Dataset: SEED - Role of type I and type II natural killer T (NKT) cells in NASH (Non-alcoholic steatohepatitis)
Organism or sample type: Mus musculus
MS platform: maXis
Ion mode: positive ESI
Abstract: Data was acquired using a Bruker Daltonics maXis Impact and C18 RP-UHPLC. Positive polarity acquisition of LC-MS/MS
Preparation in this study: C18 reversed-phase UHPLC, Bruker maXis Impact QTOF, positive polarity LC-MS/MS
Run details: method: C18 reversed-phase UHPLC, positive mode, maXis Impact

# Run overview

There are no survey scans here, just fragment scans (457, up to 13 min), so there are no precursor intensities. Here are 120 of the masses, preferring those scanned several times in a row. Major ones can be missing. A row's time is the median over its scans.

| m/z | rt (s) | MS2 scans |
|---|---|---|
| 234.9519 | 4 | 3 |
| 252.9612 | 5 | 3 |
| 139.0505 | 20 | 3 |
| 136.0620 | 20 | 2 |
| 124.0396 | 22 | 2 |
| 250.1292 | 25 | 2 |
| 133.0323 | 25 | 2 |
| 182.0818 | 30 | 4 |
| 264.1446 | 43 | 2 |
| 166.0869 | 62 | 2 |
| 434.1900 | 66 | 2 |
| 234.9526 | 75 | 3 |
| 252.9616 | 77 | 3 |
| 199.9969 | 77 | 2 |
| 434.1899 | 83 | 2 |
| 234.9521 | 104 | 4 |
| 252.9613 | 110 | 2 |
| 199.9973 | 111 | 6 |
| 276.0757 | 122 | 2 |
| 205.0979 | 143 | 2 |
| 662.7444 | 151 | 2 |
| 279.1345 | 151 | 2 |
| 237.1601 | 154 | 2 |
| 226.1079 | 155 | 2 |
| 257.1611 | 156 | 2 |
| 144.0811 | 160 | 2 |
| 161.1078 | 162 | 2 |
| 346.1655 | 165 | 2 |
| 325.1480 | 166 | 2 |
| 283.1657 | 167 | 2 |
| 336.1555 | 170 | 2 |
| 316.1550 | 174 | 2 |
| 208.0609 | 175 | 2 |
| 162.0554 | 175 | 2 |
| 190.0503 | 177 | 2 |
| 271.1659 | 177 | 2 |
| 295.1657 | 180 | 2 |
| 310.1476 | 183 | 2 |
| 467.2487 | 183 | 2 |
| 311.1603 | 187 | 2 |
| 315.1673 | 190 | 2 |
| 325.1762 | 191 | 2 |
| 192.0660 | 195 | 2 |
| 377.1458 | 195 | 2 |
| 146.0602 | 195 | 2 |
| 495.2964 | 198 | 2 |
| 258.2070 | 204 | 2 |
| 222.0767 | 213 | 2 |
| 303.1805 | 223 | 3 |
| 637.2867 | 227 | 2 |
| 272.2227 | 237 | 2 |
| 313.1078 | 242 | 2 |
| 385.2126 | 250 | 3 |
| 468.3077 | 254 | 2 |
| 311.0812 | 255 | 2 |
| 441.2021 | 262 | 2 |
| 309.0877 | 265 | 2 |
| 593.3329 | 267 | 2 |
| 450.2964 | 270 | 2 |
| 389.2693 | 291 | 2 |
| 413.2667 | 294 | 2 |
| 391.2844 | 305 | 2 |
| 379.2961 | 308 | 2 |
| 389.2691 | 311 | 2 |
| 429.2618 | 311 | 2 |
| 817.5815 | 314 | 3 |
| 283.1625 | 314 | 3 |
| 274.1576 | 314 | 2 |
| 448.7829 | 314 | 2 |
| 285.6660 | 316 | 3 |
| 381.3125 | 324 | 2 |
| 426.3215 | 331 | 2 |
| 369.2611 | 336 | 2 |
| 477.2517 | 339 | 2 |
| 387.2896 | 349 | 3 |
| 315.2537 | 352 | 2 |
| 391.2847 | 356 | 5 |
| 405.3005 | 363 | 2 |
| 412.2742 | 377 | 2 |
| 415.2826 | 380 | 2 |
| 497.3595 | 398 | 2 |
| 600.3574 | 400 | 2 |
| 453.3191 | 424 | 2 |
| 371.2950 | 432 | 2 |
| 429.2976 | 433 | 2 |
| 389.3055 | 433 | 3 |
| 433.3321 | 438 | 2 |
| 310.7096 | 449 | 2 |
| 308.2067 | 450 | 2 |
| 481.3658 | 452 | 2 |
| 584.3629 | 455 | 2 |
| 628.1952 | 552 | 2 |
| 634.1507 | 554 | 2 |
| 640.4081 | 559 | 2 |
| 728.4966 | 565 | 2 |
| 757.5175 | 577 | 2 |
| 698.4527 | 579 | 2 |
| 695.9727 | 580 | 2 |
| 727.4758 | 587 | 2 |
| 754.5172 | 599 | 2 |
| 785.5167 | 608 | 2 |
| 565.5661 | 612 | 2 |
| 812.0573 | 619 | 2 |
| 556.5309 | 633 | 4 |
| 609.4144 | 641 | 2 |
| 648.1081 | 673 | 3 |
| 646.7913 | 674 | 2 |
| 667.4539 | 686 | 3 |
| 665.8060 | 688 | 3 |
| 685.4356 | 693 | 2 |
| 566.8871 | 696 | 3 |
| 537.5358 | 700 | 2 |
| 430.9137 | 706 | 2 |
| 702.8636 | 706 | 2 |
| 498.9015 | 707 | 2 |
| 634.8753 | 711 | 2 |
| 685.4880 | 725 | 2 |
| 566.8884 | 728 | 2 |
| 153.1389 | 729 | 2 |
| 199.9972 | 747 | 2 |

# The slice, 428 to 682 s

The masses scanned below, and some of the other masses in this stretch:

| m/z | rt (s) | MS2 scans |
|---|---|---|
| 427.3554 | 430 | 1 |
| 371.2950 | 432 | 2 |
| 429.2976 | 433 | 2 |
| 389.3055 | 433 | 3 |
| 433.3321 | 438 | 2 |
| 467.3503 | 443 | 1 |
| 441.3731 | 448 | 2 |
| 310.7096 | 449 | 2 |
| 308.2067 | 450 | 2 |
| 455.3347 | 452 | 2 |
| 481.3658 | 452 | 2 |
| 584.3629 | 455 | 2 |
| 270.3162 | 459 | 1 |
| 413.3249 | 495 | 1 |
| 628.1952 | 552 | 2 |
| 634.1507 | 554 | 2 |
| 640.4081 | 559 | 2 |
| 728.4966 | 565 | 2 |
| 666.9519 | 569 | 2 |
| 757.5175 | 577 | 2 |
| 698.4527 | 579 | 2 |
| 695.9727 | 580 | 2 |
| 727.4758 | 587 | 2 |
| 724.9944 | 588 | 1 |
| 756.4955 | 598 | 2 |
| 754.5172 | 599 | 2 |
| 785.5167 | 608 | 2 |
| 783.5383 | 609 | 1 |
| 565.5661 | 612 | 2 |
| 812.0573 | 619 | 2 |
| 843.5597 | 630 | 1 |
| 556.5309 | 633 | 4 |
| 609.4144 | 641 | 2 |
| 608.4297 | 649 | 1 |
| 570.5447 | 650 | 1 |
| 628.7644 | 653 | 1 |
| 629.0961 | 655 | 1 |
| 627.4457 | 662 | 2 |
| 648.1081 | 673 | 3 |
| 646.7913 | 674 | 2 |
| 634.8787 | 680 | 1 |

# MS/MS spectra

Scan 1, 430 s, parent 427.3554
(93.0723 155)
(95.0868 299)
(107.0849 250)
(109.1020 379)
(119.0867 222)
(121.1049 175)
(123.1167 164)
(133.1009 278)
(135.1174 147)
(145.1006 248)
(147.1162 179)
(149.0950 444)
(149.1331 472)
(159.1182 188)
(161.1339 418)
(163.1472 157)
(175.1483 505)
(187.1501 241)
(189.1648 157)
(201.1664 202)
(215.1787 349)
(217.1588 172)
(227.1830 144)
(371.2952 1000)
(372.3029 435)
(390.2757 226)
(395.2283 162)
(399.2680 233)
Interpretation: Best ion formula, uncertain: C29H47O2+.
Assigned peaks:
  m/z 372.3029 C25H40O2+•
  m/z 371.2952 C25H39O2+ (loss of C4H8)
  m/z 217.1588 C15H21O+
  m/z 215.1787 C16H23+
  m/z 189.1648 C14H21+
  m/z 175.1483 C13H19+
  m/z 149.1331 C11H17+
  m/z 147.1162 C11H15+
  m/z 145.1006 C11H13+
  m/z 135.1174 C10H15+
  m/z 133.1009 C10H13+
  m/z 123.1167 C9H15+
  m/z 109.1020 C8H13+
  m/z 107.0849 C8H11+

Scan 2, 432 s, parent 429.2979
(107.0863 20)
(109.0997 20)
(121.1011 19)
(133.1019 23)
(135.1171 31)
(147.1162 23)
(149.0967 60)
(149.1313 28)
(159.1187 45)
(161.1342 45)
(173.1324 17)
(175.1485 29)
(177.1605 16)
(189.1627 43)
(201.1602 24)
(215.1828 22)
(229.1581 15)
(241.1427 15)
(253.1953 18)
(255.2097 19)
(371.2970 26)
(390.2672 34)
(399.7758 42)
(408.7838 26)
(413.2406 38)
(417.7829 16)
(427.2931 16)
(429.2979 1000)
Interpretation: Best ion formula, uncertain: C25H42NaO4+. A better scan would help confirm this.
Chance of each structure for C25H42O4 [M+Na]+:
  Homochenodeoxycholic acid, CC(CCCC(=O)O)C1CCC2C3C(O)CC4CC(O)CCC4(C)C3CCC12C (0.04)
  Methyl Deoxycholate, COC(=O)CCC(C)C1CCC2C3CCC4CC(O)CCC4(C)C3CC(O)C12C (0.04)
  COC(=O)CCC(C)C1CCC2C3C(O)CC4CC(O)CCC4(C)C3CCC12C (0.03)
  COC(=O)CCC(C)C1CCC2C3CC(O)C4CC(O)CCC4(C)C3CCC12C (0.03)
  none of these (0.86)
Assigned peaks:
  m/z 371.2970 C25H39O2+
  m/z 229.1581 C16H21O+
  m/z 175.1485 C13H19+
  m/z 173.1324 C13H17+
  m/z 149.0967 C10H13O+
  m/z 147.1162 C11H15+
  m/z 135.1171 C10H15+
  m/z 133.1019 C10H13+
  m/z 121.1011 C9H13+
  m/z 107.0863 C8H11+

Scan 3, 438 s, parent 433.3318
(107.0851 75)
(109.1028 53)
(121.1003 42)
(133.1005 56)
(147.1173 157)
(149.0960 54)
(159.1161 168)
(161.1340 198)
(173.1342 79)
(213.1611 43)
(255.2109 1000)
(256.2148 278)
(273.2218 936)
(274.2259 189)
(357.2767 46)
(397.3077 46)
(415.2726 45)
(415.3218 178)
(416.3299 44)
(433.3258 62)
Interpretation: [M+H]+ of C27H44O4; a weak lead is Barbourgenin, CC1C2C(CC3C4CCC5CC(O)CCC5(C)C4CCC32C)OC12CCC(CO)CO2 or something close to it.
Assigned peaks:
  m/z 415.3218 C27H43O3+ (loss of H2O)
  m/z 273.2218 C19H29O+
  m/z 255.2109 C19H27+
  m/z 159.1161 C12H15+
  m/z 149.0960 C10H13O+
  m/z 147.1173 C11H15+
  m/z 133.1005 C10H13+
  m/z 107.0851 C8H11+

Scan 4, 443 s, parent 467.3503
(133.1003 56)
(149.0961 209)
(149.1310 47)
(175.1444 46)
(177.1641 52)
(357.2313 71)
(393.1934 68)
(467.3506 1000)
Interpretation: Best ion formula, uncertain: C29H48NaO3+.
Assigned peaks:
  m/z 467.3506 C29H48NaO3+ (precursor)
  m/z 177.1641 C13H21+
  m/z 149.0961 C10H13O+

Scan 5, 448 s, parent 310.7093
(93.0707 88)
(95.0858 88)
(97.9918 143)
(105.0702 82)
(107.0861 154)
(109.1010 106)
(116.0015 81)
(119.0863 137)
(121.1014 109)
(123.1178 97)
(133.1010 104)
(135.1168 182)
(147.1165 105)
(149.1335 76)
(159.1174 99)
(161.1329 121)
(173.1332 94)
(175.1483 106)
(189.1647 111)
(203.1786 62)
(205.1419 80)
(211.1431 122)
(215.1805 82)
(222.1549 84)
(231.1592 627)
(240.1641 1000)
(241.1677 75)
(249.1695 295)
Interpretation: Fragments with one fitting formula: 109.1010 C8H13+, 107.0861 C8H11+, 105.0702 C8H9+, 95.0858 C7H11+, 93.0707 C7H9+.

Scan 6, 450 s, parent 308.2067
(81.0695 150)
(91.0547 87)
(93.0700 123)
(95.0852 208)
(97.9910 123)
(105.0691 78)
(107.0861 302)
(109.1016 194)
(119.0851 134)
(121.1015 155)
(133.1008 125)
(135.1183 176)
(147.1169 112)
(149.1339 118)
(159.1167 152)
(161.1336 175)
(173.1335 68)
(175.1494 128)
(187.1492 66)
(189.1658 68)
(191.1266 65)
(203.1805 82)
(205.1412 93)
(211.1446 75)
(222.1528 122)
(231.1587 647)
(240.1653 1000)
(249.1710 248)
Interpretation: Fragments with one fitting formula: 173.1335 C13H17+, 161.1336 C12H17+, 109.1016 C8H13+, 107.0861 C8H11+, 105.0691 C8H9+, 95.0852 C7H11+, 93.0700 C7H9+, 91.0547 C7H7+, 81.0695 C6H9+.

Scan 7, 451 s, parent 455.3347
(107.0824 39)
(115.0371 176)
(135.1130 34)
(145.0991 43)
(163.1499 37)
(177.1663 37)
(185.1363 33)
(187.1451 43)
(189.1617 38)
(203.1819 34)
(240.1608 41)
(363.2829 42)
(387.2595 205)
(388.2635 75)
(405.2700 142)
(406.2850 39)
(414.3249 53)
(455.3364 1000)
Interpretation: Composition C24H48NaO6+; not identified further. A better scan would help confirm this.

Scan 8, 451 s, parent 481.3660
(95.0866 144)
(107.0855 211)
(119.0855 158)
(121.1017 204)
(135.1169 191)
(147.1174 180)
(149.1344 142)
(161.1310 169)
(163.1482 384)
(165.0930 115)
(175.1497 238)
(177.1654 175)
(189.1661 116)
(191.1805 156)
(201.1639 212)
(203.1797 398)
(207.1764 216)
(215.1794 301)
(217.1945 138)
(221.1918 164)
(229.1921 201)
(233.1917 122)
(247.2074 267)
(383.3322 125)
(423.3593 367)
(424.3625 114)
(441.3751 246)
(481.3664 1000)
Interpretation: Ion C30H50NaO3+, likely [M+Na]+ of C30H50O3; structure open.
Assigned peaks:
  m/z 481.3664 C30H50NaO3+ (precursor)
  m/z 441.3751 C30H49O2+ (loss of HNaO)
  m/z 423.3593 C28H48NaO+ (loss of C2H2O2)
  m/z 383.3322 C27H43O+ (loss of C3H7NaO2)
  m/z 247.2074 C17H27O+
  m/z 217.1945 C16H25+
  m/z 215.1794 C16H23+
  m/z 203.1797 C15H23+
  m/z 201.1639 C15H21+
  m/z 191.1805 C14H23+
  m/z 163.1482 C12H19+
  m/z 147.1174 C11H15+
  m/z 135.1169 C10H15+
  m/z 121.1017 C9H13+
  m/z 119.0855 C9H11+
  m/z 107.0855 C8H11+
  m/z 95.0866 C7H11+

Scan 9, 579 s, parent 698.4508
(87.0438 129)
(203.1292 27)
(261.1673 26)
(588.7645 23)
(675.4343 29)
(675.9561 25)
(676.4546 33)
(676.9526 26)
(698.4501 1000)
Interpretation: Reads as siloxane background ion. A better scan would help confirm this.

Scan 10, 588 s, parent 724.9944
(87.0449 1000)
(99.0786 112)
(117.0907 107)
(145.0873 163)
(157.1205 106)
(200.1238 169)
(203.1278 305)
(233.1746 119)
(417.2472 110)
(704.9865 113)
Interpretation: Mass differences fit HF to 704.9865. Fragments with one fitting formula: 87.0449 C4H7O2+.

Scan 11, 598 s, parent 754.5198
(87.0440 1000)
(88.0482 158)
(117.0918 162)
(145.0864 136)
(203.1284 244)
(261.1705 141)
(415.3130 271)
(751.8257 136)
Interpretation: Fragments with one fitting formula: 145.0864 C7H13O3+, 117.0918 C6H13O2+, 87.0440 C4H7O2+.

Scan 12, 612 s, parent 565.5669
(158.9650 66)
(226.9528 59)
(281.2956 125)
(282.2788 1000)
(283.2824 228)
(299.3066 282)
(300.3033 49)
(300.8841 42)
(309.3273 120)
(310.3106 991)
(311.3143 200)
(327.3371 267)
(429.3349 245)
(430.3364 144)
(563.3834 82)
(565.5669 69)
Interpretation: Likely N-[2-(hexadecanoylamino)ethyl]octadecanamide, CCCCCCCCCCCCCCCCCC(=O)NCCNC(=O)CCCCCCCCCCCCCCC or a close isomer (C36H72N2O2, [M+H]+).
Assigned peaks:
  m/z 565.5669 C36H73N2O2+ (precursor)
  m/z 327.3371 C20H43N2O+
  m/z 310.3106 C20H40NO+
  m/z 309.3273 C20H41N2+
  m/z 299.3066 C18H39N2O+
  m/z 282.2788 C18H36NO+
  m/z 281.2956 C18H37N2+

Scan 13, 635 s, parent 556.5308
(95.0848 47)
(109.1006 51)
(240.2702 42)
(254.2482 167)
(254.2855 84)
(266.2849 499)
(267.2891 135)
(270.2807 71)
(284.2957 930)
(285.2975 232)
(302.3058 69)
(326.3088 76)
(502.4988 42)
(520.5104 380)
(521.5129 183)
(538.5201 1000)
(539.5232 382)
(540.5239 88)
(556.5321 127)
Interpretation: Probably Cer 34:0;O3, C34H69NO4, as [M+H]+.
Assigned peaks:
  m/z 556.5321 C34H70NO4+ (precursor)
  m/z 538.5201 C34H68NO3+ (loss of H2O)
  m/z 520.5104 C34H66NO2+ (loss of 2 H2O)
  m/z 502.4988 C34H64NO+ (loss of 3 H2O)
  m/z 302.3058 C18H40NO2+
  m/z 284.2957 C18H38NO+
  m/z 270.2807 C17H36NO+
  m/z 266.2849 C18H36N+
  m/z 254.2855 C17H36N+
  m/z 254.2482 C16H32NO+
  m/z 240.2702 C16H34N+
  m/z 109.1006 C8H13+
  m/z 95.0848 C7H11+

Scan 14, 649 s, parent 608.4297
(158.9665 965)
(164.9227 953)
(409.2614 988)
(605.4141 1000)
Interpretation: Best ion formula, uncertain: C31H63NO8P+.

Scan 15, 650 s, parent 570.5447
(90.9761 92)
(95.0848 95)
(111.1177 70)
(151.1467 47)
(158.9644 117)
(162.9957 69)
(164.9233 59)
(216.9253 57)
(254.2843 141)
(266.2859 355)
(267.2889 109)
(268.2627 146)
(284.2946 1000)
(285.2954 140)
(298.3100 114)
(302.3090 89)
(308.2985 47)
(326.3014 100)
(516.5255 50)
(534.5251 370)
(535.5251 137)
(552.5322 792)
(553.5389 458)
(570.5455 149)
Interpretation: Mass differences fit H2O to 552.5322, 2 H2O to 534.5251. Fragments with one fitting formula: 111.1177 C8H15+, 95.0848 C7H11+.

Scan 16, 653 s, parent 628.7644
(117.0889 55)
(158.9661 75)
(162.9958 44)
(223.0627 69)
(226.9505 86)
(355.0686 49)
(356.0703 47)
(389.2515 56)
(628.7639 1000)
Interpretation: Reads as inorganic or metal-containing ion. A better scan would help confirm this.

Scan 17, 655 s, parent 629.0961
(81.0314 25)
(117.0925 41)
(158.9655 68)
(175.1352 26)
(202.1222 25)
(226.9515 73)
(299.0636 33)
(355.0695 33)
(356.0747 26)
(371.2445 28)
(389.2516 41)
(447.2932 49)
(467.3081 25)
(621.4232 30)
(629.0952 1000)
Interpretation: Reads as inorganic or metal-containing ion. A better scan would help confirm this.

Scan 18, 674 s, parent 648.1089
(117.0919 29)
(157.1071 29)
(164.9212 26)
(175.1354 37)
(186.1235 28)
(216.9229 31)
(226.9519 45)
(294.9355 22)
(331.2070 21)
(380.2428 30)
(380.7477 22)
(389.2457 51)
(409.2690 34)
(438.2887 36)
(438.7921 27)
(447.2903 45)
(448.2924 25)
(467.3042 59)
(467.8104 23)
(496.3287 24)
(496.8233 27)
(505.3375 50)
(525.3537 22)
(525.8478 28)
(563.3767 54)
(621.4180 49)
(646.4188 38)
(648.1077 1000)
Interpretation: Reads as inorganic or metal-containing ion. A better scan would help confirm this.

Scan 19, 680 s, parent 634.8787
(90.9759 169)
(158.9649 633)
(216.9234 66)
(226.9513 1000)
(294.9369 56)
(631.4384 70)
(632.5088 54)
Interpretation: Reads as salt cluster ion.

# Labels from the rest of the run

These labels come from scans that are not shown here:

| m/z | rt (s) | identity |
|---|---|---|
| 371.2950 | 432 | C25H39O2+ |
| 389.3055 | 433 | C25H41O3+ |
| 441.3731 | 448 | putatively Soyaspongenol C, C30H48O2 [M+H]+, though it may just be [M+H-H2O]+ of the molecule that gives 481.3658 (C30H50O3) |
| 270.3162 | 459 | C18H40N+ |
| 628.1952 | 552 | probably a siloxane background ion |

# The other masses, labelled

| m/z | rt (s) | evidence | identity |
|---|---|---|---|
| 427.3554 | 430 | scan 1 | tentatively C29H47O2+ |
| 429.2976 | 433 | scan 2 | tentatively C25H42NaO4+ |
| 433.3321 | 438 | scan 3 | tentatively Barbourgenin or an isomer, C27H44O4 [M+H]+ |
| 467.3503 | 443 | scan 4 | tentatively C29H48NaO3+ |
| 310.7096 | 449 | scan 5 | not assigned |
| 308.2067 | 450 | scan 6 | not assigned |
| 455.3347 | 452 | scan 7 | probably C24H48NaO6+ |
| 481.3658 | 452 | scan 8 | probably C30H50O3 [M+Na]+ |
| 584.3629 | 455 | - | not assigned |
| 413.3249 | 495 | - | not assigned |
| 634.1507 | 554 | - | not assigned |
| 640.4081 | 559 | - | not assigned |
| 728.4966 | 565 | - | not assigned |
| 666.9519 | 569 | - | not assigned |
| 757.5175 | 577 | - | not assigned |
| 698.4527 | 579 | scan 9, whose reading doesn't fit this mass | not assigned |
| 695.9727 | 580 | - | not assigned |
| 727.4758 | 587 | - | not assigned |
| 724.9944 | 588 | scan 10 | not assigned |
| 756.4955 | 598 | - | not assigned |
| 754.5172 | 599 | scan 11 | not assigned |
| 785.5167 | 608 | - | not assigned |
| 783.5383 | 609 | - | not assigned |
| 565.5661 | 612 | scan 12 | likely N-[2-(hexadecanoylamino)ethyl]octadecanamide or an isomer, C36H72N2O2 [M+H]+, usually a lab contaminant |
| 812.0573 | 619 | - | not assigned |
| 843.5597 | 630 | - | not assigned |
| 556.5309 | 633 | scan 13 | likely Cer 34:0;O3, C34H69NO4 [M+H]+ |
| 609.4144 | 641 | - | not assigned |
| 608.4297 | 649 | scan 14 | tentatively C31H63NO8P+ |
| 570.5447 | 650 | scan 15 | not assigned |
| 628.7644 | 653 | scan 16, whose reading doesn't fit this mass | not assigned |
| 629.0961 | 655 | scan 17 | probably an inorganic or metal-containing ion |
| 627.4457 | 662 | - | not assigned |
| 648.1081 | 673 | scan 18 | probably an inorganic or metal-containing ion |
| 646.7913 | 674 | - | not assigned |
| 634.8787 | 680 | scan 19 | probably a salt cluster ion |